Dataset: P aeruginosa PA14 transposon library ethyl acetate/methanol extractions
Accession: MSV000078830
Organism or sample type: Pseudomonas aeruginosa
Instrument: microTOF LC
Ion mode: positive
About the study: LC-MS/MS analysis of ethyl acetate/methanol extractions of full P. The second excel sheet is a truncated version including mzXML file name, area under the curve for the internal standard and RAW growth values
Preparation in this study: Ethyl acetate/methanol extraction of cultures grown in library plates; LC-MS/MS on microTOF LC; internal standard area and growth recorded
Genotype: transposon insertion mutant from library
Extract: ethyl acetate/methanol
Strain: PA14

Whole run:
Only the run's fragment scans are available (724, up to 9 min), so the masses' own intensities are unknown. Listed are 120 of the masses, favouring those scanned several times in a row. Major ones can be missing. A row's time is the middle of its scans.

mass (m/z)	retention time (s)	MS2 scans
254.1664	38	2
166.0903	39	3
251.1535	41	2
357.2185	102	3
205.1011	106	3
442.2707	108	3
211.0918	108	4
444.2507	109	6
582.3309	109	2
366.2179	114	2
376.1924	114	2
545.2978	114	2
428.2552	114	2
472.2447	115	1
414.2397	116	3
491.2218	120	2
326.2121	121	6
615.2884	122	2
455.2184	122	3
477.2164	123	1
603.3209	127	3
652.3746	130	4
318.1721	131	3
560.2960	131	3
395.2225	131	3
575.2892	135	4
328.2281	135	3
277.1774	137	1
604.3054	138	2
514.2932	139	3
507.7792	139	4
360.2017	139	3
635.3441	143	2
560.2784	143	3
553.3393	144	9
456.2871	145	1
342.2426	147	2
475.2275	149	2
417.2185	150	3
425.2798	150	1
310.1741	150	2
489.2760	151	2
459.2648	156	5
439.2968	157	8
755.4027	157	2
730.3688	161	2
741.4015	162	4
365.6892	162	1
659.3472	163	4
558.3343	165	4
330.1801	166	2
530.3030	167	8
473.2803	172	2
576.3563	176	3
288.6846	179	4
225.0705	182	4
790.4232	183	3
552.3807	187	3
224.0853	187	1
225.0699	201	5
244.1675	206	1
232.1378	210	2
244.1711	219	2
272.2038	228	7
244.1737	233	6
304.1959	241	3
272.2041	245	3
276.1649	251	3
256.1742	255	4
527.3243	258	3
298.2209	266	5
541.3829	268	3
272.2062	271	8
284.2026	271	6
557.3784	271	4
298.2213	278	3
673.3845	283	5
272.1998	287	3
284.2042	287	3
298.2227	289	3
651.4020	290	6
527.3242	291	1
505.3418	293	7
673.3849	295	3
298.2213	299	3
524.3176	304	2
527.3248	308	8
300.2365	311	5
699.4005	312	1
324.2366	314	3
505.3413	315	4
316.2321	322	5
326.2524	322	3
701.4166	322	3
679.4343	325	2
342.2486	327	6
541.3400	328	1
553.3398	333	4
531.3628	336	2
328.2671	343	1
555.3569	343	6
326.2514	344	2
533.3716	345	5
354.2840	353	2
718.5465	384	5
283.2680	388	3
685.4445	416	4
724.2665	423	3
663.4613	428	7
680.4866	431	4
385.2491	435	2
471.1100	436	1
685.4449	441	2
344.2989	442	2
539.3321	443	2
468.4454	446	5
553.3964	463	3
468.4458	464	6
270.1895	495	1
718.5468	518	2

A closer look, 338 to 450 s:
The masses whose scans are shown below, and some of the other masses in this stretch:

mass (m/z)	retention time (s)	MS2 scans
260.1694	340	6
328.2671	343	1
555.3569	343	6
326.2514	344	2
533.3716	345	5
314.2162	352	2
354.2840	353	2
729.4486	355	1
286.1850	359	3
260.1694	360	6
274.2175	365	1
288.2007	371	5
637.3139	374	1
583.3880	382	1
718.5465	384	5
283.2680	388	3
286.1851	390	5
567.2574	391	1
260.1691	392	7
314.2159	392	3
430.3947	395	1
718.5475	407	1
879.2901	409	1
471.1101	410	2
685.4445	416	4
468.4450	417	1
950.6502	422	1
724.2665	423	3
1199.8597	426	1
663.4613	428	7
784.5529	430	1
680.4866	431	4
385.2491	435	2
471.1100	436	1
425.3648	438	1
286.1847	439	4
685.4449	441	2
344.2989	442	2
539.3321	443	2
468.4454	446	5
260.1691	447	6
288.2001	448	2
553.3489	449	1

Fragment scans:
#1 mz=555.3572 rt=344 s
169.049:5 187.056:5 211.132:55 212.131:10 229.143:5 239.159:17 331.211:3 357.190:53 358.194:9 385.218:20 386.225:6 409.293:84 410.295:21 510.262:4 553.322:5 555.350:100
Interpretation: Tentatively CCCCCCCCCC(CC(=O)O)OC(=O)CC(CCCCCCC)OC1OC(C)C(O)C(O)C1O or a related isomer (C28H52O9, [M+Na]+). (p = 0.52). Class: Fatty Acyls.
Ranked candidates for C28H52O9 [M+Na]+: CCCCCCCCCC(CC(=O)O)OC(=O)CC(CCCCCCC)OC1OC(C)C(O)C(O)C1O: 0.40; CCCCCCCCCC(CC(=O)OC(CCCCCCC)CC(=O)O)OC1OC(C)C(O)C(O)C1O: 0.15; none of these: 0.45
Peak assignments: 555.350 = precursor; 409.293 = C22H42NaO5+

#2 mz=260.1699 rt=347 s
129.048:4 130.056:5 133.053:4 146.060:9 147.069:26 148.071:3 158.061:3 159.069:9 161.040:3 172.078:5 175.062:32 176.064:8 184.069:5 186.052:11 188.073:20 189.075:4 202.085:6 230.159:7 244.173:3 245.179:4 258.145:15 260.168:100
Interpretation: Likely calcium adduct ion: CaC15H26N+. A better scan would help confirm this. (p = 0.74)

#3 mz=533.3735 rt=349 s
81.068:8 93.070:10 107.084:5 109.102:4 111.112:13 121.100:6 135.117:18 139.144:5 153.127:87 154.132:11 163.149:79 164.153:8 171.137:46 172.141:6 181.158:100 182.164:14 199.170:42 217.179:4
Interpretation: Elutes with scan 1, and together they fit one molecule, C28H52O9, as [M+Na]+ there and [M+H]+ here. Going by this scan only: Tentatively CCCCCCCCCC(CC(=O)OC(CCCCCCC)CC(=O)O)OC1OC(C)C(O)C(O)C1O or a related isomer (C28H52O9, [M+H]+). (p = 0.52). Class: Fatty Acyls.
Ranked candidates for C28H52O9 [M+H]+: CCCCCCCCCC(CC(=O)OC(CCCCCCC)CC(=O)O)OC1OC(C)C(O)C(O)C1O: 0.26; CCCCCCCCCC(CC(=O)O)OC(=O)CC(CCCCCCC)OC1OC(C)C(O)C(O)C1O: 0.18; none of these: 0.56
Peak assignments: 217.179 = C12H25O3+; 199.170 = C12H23O2+; 181.158 = C12H21O+; 171.137 = C10H19O2+; 163.149 = C12H19+; 153.127 = C10H17O+; 135.117 = C10H15+; 121.100 = C9H13+; 109.102 = C8H13+; 107.084 = C8H11+; 93.070 = C7H9+; 81.068 = C6H9+

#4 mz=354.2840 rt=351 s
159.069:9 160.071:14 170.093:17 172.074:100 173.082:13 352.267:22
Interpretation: Ion C24H36NO+, likely [M+H]+ of C24H35NO; structure open. (p = 0.71).
Peak assignments: 172.074 = C11H10NO+

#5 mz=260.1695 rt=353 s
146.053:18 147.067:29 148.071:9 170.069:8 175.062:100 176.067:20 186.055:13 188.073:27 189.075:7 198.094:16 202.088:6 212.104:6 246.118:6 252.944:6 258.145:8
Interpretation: Likely calcium adduct ion: CaC15H26N+. A better scan would help confirm this. (p = 0.68)

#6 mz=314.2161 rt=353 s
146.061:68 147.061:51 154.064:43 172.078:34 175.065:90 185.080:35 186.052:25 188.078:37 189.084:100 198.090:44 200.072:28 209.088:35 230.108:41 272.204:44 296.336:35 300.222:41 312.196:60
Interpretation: Reads as metal adduct ion. A better scan would help confirm this. (p = 0.68)

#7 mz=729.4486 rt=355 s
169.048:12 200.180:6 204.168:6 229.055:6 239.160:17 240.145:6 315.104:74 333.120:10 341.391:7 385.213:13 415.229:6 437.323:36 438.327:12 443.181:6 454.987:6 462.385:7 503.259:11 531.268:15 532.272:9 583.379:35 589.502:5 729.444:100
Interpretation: Ion C36H66NaO13+, likely [M+Na]+ of C36H66O13; structure open. A better scan would help confirm this. (p = 0.79).
Ranked candidates for C36H66O13 [M+Na]+: CCCCCCCCCCCC(CC(=O)OC(CCCCCCC)CC(=O)O)OC1OC(C)C(O)C(O)C1OC1OC(C)C(O)C(O)C1O (in silico): 0.14; none of these: 0.86
Peak assignments: 729.444 = precursor; 583.379 = C30H56NaO9+; 333.120 = C14H21O9+; 239.160 = C12H24NaO3+; 229.055 = C6H13O9+

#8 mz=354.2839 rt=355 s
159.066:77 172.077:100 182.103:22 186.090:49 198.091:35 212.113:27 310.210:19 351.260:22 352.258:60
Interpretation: Ion C24H36NO+, likely [M+H]+ of C24H35NO; structure open.

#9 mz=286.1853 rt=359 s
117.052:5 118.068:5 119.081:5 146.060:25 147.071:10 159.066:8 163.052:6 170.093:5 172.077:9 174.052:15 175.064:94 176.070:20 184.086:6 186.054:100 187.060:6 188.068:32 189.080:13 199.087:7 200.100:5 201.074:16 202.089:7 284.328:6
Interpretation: Likely calcium adduct ion: CaC15H29NNa+. (p = 0.79)

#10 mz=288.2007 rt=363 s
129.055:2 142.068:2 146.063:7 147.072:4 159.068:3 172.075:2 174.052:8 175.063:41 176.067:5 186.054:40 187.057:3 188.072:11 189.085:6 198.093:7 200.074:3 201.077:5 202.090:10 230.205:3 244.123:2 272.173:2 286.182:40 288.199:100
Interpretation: Likely calcium adduct ion: CaC17H30N+. (p = 0.56)

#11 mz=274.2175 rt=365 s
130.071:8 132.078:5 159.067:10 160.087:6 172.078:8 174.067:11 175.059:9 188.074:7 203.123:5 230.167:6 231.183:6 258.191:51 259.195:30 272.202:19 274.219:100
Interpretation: The ion is C18H28NO+. A better scan would help confirm this.

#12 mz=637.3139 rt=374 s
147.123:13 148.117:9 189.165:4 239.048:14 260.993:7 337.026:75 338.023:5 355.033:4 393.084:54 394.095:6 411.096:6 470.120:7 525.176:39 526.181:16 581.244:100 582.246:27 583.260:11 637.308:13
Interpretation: Best ion formula, uncertain: C33H51O8P2+. (p = 0.58).
Ranked candidates for C33H50O8P2 [M+H]+: CC(C)(C)c1ccc(OP2(=O)OCC3(CO2)COP(=O)(Oc2ccc(C(C)(C)C)cc2C(C)(C)C)OC3)c(C(C)(C)C)c1: 0.47; none of these: 0.53
Peak assignments: 637.308 = precursor; 583.260 = C29H45O8P2+ (loss of C4H6); 581.244 = C29H43O8P2+ (loss of C4H8); 525.176 = C25H35O8P2+; 393.084 = C15H23O8P2+; 189.165 = C14H21+

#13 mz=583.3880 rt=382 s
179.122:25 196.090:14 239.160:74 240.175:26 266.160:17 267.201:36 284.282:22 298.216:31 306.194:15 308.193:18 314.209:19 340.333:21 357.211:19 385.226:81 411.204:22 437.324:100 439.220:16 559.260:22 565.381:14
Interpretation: Ion C30H56NaO9+, likely [M+Na]+ of C30H56O9; structure open. (p = 0.87). Class: Fatty Acyls. A better scan would help confirm this.
Ranked candidates for C30H56O9 [M+Na]+: CCCCCCCCCC(CC(=O)O)OC(=O)CC(CCCCCCCCC)OC1OC(C)C(O)C(O)C1O: 0.40; none of these: 0.60
Peak assignments: 437.324 = C24H46NaO5+; 385.226 = C20H33O7+; 357.211 = C15H33O9+; 239.160 = C12H24NaO3+

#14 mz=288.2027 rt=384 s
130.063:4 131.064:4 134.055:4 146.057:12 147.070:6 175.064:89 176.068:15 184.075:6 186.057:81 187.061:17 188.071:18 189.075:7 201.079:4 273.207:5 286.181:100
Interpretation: Likely calcium adduct ion: CaC17H30N+. (p = 0.56)

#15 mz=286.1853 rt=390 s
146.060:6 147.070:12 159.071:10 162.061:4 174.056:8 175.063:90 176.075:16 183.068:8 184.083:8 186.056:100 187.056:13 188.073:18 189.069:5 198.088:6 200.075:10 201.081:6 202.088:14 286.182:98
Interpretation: Likely calcium adduct ion: CaC17H28N+. (p = 0.73)

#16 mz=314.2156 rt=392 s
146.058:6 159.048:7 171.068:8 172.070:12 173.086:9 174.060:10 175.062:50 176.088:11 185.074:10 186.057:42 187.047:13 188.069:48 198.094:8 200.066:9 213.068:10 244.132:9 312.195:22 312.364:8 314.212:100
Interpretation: Best ion formula, uncertain: C20H28NO2+. A better scan would help confirm this. (p = 0.82).
Ranked candidates for C20H27NO2 [M+H]+: 1-hydroxy-2-[(Z)-undec-4-enyl]quinolin-4-one, CCCCCCC=CCCCc1cc(=O)c2ccccc2n1O: 0.14; none of these: 0.86
Peak assignments: 314.212 = precursor; 244.132 = C15H18NO2+ (loss of C5H10); 188.069 = C11H10NO2+; 186.057 = C11H8NO2+; 146.058 = C9H8NO+

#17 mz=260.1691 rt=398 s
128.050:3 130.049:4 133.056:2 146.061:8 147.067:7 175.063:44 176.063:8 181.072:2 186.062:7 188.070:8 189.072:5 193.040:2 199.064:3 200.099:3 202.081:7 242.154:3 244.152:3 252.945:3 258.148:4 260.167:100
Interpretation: Likely calcium adduct ion: CaC15H26N+. A better scan would help confirm this. (p = 0.71)

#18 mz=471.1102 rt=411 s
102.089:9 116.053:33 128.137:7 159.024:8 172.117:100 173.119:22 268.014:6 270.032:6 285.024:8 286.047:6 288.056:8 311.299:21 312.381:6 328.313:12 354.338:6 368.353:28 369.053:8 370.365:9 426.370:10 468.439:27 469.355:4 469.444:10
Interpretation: Best ion formula, uncertain: C26H16N4NaO4+. This ion alone may not settle the call.

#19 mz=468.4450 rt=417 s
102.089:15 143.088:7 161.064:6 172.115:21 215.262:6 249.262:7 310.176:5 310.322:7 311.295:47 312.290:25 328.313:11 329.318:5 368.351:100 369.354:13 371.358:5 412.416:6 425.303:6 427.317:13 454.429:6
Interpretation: Best ion formula, uncertain: C29H58NO3+. A better scan would help confirm this. (p = 0.74).
Peak assignments: 454.429 = C28H56NO3+ (loss of CH2); 412.416 = C26H54NO2+ (loss of C3H4O); 368.351 = C23H46NO2+; 312.290 = C19H38NO2+; 311.295 = C20H39O2+

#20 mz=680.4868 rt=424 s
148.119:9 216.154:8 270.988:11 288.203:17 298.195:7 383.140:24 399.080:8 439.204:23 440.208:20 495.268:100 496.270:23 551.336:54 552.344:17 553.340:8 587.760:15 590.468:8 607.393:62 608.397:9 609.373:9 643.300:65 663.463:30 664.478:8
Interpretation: Tentatively Tris(2,4-di-tert-butylphenyl)phosphate, CC(C)(C)c1ccc(OP(=O)(Oc2ccc(C(C)(C)C)cc2C(C)(C)C)Oc2ccc(C(C)(C)C)cc2C(C)(C)C)c(C(C)(C)C)c1 (C42H63O4P, [M+NH4]+). A better scan would help confirm this. (p = 0.56).
Ranked candidates for C42H63O4P [M+NH4]+: Tris(2,4-di-tert-butylphenyl)phosphate, CC(C)(C)c1ccc(OP(=O)(Oc2ccc(C(C)(C)C)cc2C(C)(C)C)Oc2ccc(C(C)(C)C)cc2C(C)(C)C)c(C(C)(C)C)c1: 0.56; none of these: 0.44
Peak assignments: 607.393 = C38H56O4P+ (loss of C4H11N); 495.268 = C30H40O4P+; 439.204 = C26H32O4P+; 383.140 = C22H24O4P+

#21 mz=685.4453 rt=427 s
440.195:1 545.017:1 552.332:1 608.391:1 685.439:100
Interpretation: [M+Na]+ of C42H63O4P, probably Tris(2,4-di-tert-butylphenyl)phosphate, CC(C)(C)c1ccc(OP(=O)(Oc2ccc(C(C)(C)C)cc2C(C)(C)C)Oc2ccc(C(C)(C)C)cc2C(C)(C)C)c(C(C)(C)C)c1. (p = 0.78) Class: Organic phosphoric acids and derivatives. This ion alone may not settle the call.

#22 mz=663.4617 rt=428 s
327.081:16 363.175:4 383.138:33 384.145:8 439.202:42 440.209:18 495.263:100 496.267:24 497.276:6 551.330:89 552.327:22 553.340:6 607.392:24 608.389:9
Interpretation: Comes out with scan 20, and the two masses fit one molecule, C42H63O4P, as [M+NH4]+ there and [M+H]+ here. So this ion is probably C42H64O4P+.
Ranked candidates for C42H63O4P [M+H]+: Tris(2,4-di-tert-butylphenyl)phosphate, CC(C)(C)c1ccc(OP(=O)(Oc2ccc(C(C)(C)C)cc2C(C)(C)C)Oc2ccc(C(C)(C)C)cc2C(C)(C)C)c(C(C)(C)C)c1: 0.16; none of these: 0.84
Peak assignments: 607.392 = C38H56O4P+ (loss of C4H8); 553.340 = C34H50O4P+; 551.330 = C34H48O4P+; 497.276 = C30H42O4P+; 495.263 = C30H40O4P+; 439.202 = C26H32O4P+; 383.138 = C22H24O4P+

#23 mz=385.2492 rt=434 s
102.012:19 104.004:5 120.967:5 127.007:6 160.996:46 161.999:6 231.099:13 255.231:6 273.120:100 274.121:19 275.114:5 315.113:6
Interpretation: Best ion formula, uncertain: C19H37N4S2+. (p = 0.73).
Ranked candidates for C19H36N4S2 [M+H]+: 6-(dioctylamino)-1H-1,3,5-triazine-2,4-dithione, CCCCCCCCN(CCCCCCCC)c1nc(=S)[nH]c(=S)[nH]1: 0.10; 6-[bis(2-ethylhexyl)amino]-1H-1,3,5-triazine-2,4-dithione, CCCCC(CC)CN(CC(CC)CCCC)c1nc(=S)[nH]c(=S)[nH]1: 0.06; none of these: 0.84
Peak assignments: 273.120 = C11H21N4S2+; 231.099 = C10H19N2S2+

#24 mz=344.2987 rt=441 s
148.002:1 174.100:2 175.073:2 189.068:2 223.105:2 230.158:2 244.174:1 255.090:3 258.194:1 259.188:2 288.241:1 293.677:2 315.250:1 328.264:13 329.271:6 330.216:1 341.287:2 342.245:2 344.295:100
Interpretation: Best ion formula, uncertain: C23H38NO+. A better scan would help confirm this.

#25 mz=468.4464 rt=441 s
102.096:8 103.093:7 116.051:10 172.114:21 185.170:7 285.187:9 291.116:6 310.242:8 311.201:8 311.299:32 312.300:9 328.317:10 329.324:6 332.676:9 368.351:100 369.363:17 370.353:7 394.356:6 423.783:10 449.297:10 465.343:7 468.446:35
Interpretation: Tentatively CCCCCCCCCCCCCCCCCC(=O)OCCN1C(C)(C)CC(O)CC1(C)C or a related isomer (C29H57NO3, [M+H]+). (p = 0.65). Class: Fatty Acyls. A better scan would help confirm this.
Peak assignments: 468.446 = precursor; 368.351 = C23H46NO2+

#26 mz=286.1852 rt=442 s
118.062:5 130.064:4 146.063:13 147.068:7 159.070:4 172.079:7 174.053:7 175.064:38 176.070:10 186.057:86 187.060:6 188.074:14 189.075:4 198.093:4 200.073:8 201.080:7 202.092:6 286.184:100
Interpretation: Likely calcium adduct ion: CaC17H28N+. (p = 0.81)

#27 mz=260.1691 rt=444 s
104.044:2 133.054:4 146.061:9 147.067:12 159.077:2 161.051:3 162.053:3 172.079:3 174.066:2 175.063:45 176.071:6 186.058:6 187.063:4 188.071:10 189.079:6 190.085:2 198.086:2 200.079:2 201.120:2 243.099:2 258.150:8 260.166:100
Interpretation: Ion C16H22NO2+, likely [M+H]+ of C16H21NO2; structure open. (p = 0.74).
Ranked candidates for C16H21NO2 [M+H]+: 2-heptyl-3-hydroxy-4(1H)-Quinolone, CCCCCCCc1nc2ccccc2c(O)c1O: 0.24; none of these: 0.76
Peak assignments: 260.166 = precursor; 190.085 = C11H12NO2+ (loss of C5H10); 188.071 = C11H10NO2+ (loss of C5H12); 176.071 = C10H10NO2+ (loss of C6H12); 162.053 = C9H8NO2+ (loss of C7H14); 146.061 = C9H8NO+

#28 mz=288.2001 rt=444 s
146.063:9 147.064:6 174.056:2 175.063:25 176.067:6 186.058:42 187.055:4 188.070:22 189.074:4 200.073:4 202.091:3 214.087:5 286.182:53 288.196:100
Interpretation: Likely calcium adduct ion: CaC17H30N+. (p = 0.56)

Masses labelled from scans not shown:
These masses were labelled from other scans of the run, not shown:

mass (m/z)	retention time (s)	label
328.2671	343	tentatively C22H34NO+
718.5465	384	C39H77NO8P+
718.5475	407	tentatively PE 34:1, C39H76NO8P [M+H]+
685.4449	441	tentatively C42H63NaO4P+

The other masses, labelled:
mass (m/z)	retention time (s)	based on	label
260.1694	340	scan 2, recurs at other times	probably a calcium adduct ion (perhaps background, or a peak's tail)
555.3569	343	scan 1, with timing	tentatively CCCCCCCCCC(CC(=O)O)OC(=O)CC(CCCCCCC)OC1OC(C)C(O)C(O)C1O or an isomer, C28H52O9 [M+Na]+, though it may just be [M+Na]+ of the molecule that gives 533.3716 (C28H52O9)
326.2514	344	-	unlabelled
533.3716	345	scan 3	tentatively CCCCCCCCCC(CC(=O)OC(CCCCCCC)CC(=O)O)OC1OC(C)C(O)C(O)C1O or an isomer, C28H52O9 [M+H]+
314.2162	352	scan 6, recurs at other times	probably a metal adduct ion (perhaps background, or a peak's tail)
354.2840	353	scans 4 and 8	probably C24H35NO [M+H]+
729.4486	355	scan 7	probably C36H66O13 [M+Na]+
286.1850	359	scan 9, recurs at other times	probably a calcium adduct ion (perhaps background, or a peak's tail)
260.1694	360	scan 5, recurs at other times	probably a calcium adduct ion (perhaps background, or a peak's tail)
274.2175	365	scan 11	probably C18H28NO+
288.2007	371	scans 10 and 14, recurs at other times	probably a calcium adduct ion (perhaps background, or a peak's tail)
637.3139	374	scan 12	tentatively C33H51O8P2+
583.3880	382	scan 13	probably C30H56O9 [M+Na]+
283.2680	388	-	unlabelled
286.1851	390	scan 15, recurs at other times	probably a calcium adduct ion (perhaps background, or a peak's tail)
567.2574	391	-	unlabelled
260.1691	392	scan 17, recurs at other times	probably a calcium adduct ion (perhaps background, or a peak's tail)
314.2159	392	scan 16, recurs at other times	tentatively C20H28NO2+ (perhaps background, or a peak's tail)
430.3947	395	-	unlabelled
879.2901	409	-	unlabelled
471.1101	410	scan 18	tentatively C26H16N4NaO4+
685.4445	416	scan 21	likely Tris(2,4-di-tert-butylphenyl)phosphate, C42H63O4P [M+Na]+, usually a lab contaminant
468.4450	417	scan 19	tentatively C29H58NO3+
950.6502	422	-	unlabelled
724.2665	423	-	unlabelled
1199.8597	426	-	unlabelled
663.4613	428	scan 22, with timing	probably [M+H]+ of the molecule that gives 680.4866 (tentatively Tris(2,4-di-tert-butylphenyl)phosphate), usually a lab contaminant
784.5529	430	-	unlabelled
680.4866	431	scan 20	tentatively Tris(2,4-di-tert-butylphenyl)phosphate, C42H63O4P [M+NH4]+, usually a lab contaminant
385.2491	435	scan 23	tentatively C19H37N4S2+
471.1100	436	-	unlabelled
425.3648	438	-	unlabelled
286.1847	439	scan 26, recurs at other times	probably a calcium adduct ion (perhaps background, or a peak's tail)
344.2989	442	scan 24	tentatively C23H38NO+
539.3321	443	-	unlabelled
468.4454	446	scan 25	tentatively CCCCCCCCCCCCCCCCCC(=O)OCCN1C(C)(C)CC(O)CC1(C)C or an isomer, C29H57NO3 [M+H]+, usually a lab contaminant
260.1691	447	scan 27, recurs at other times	probably C16H21NO2 [M+H]+ (perhaps background, or a peak's tail)
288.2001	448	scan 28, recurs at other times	probably a calcium adduct ion (perhaps background, or a peak's tail)
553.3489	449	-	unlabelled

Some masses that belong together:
- At 431 s, 2 masses probably come from one molecule, tentatively Tris(2,4-di-tert-butylphenyl)phosphate (C42H63O4P), usually a lab contaminant: 680.4866 [M+NH4]+ and 663.4613 [M+H]+.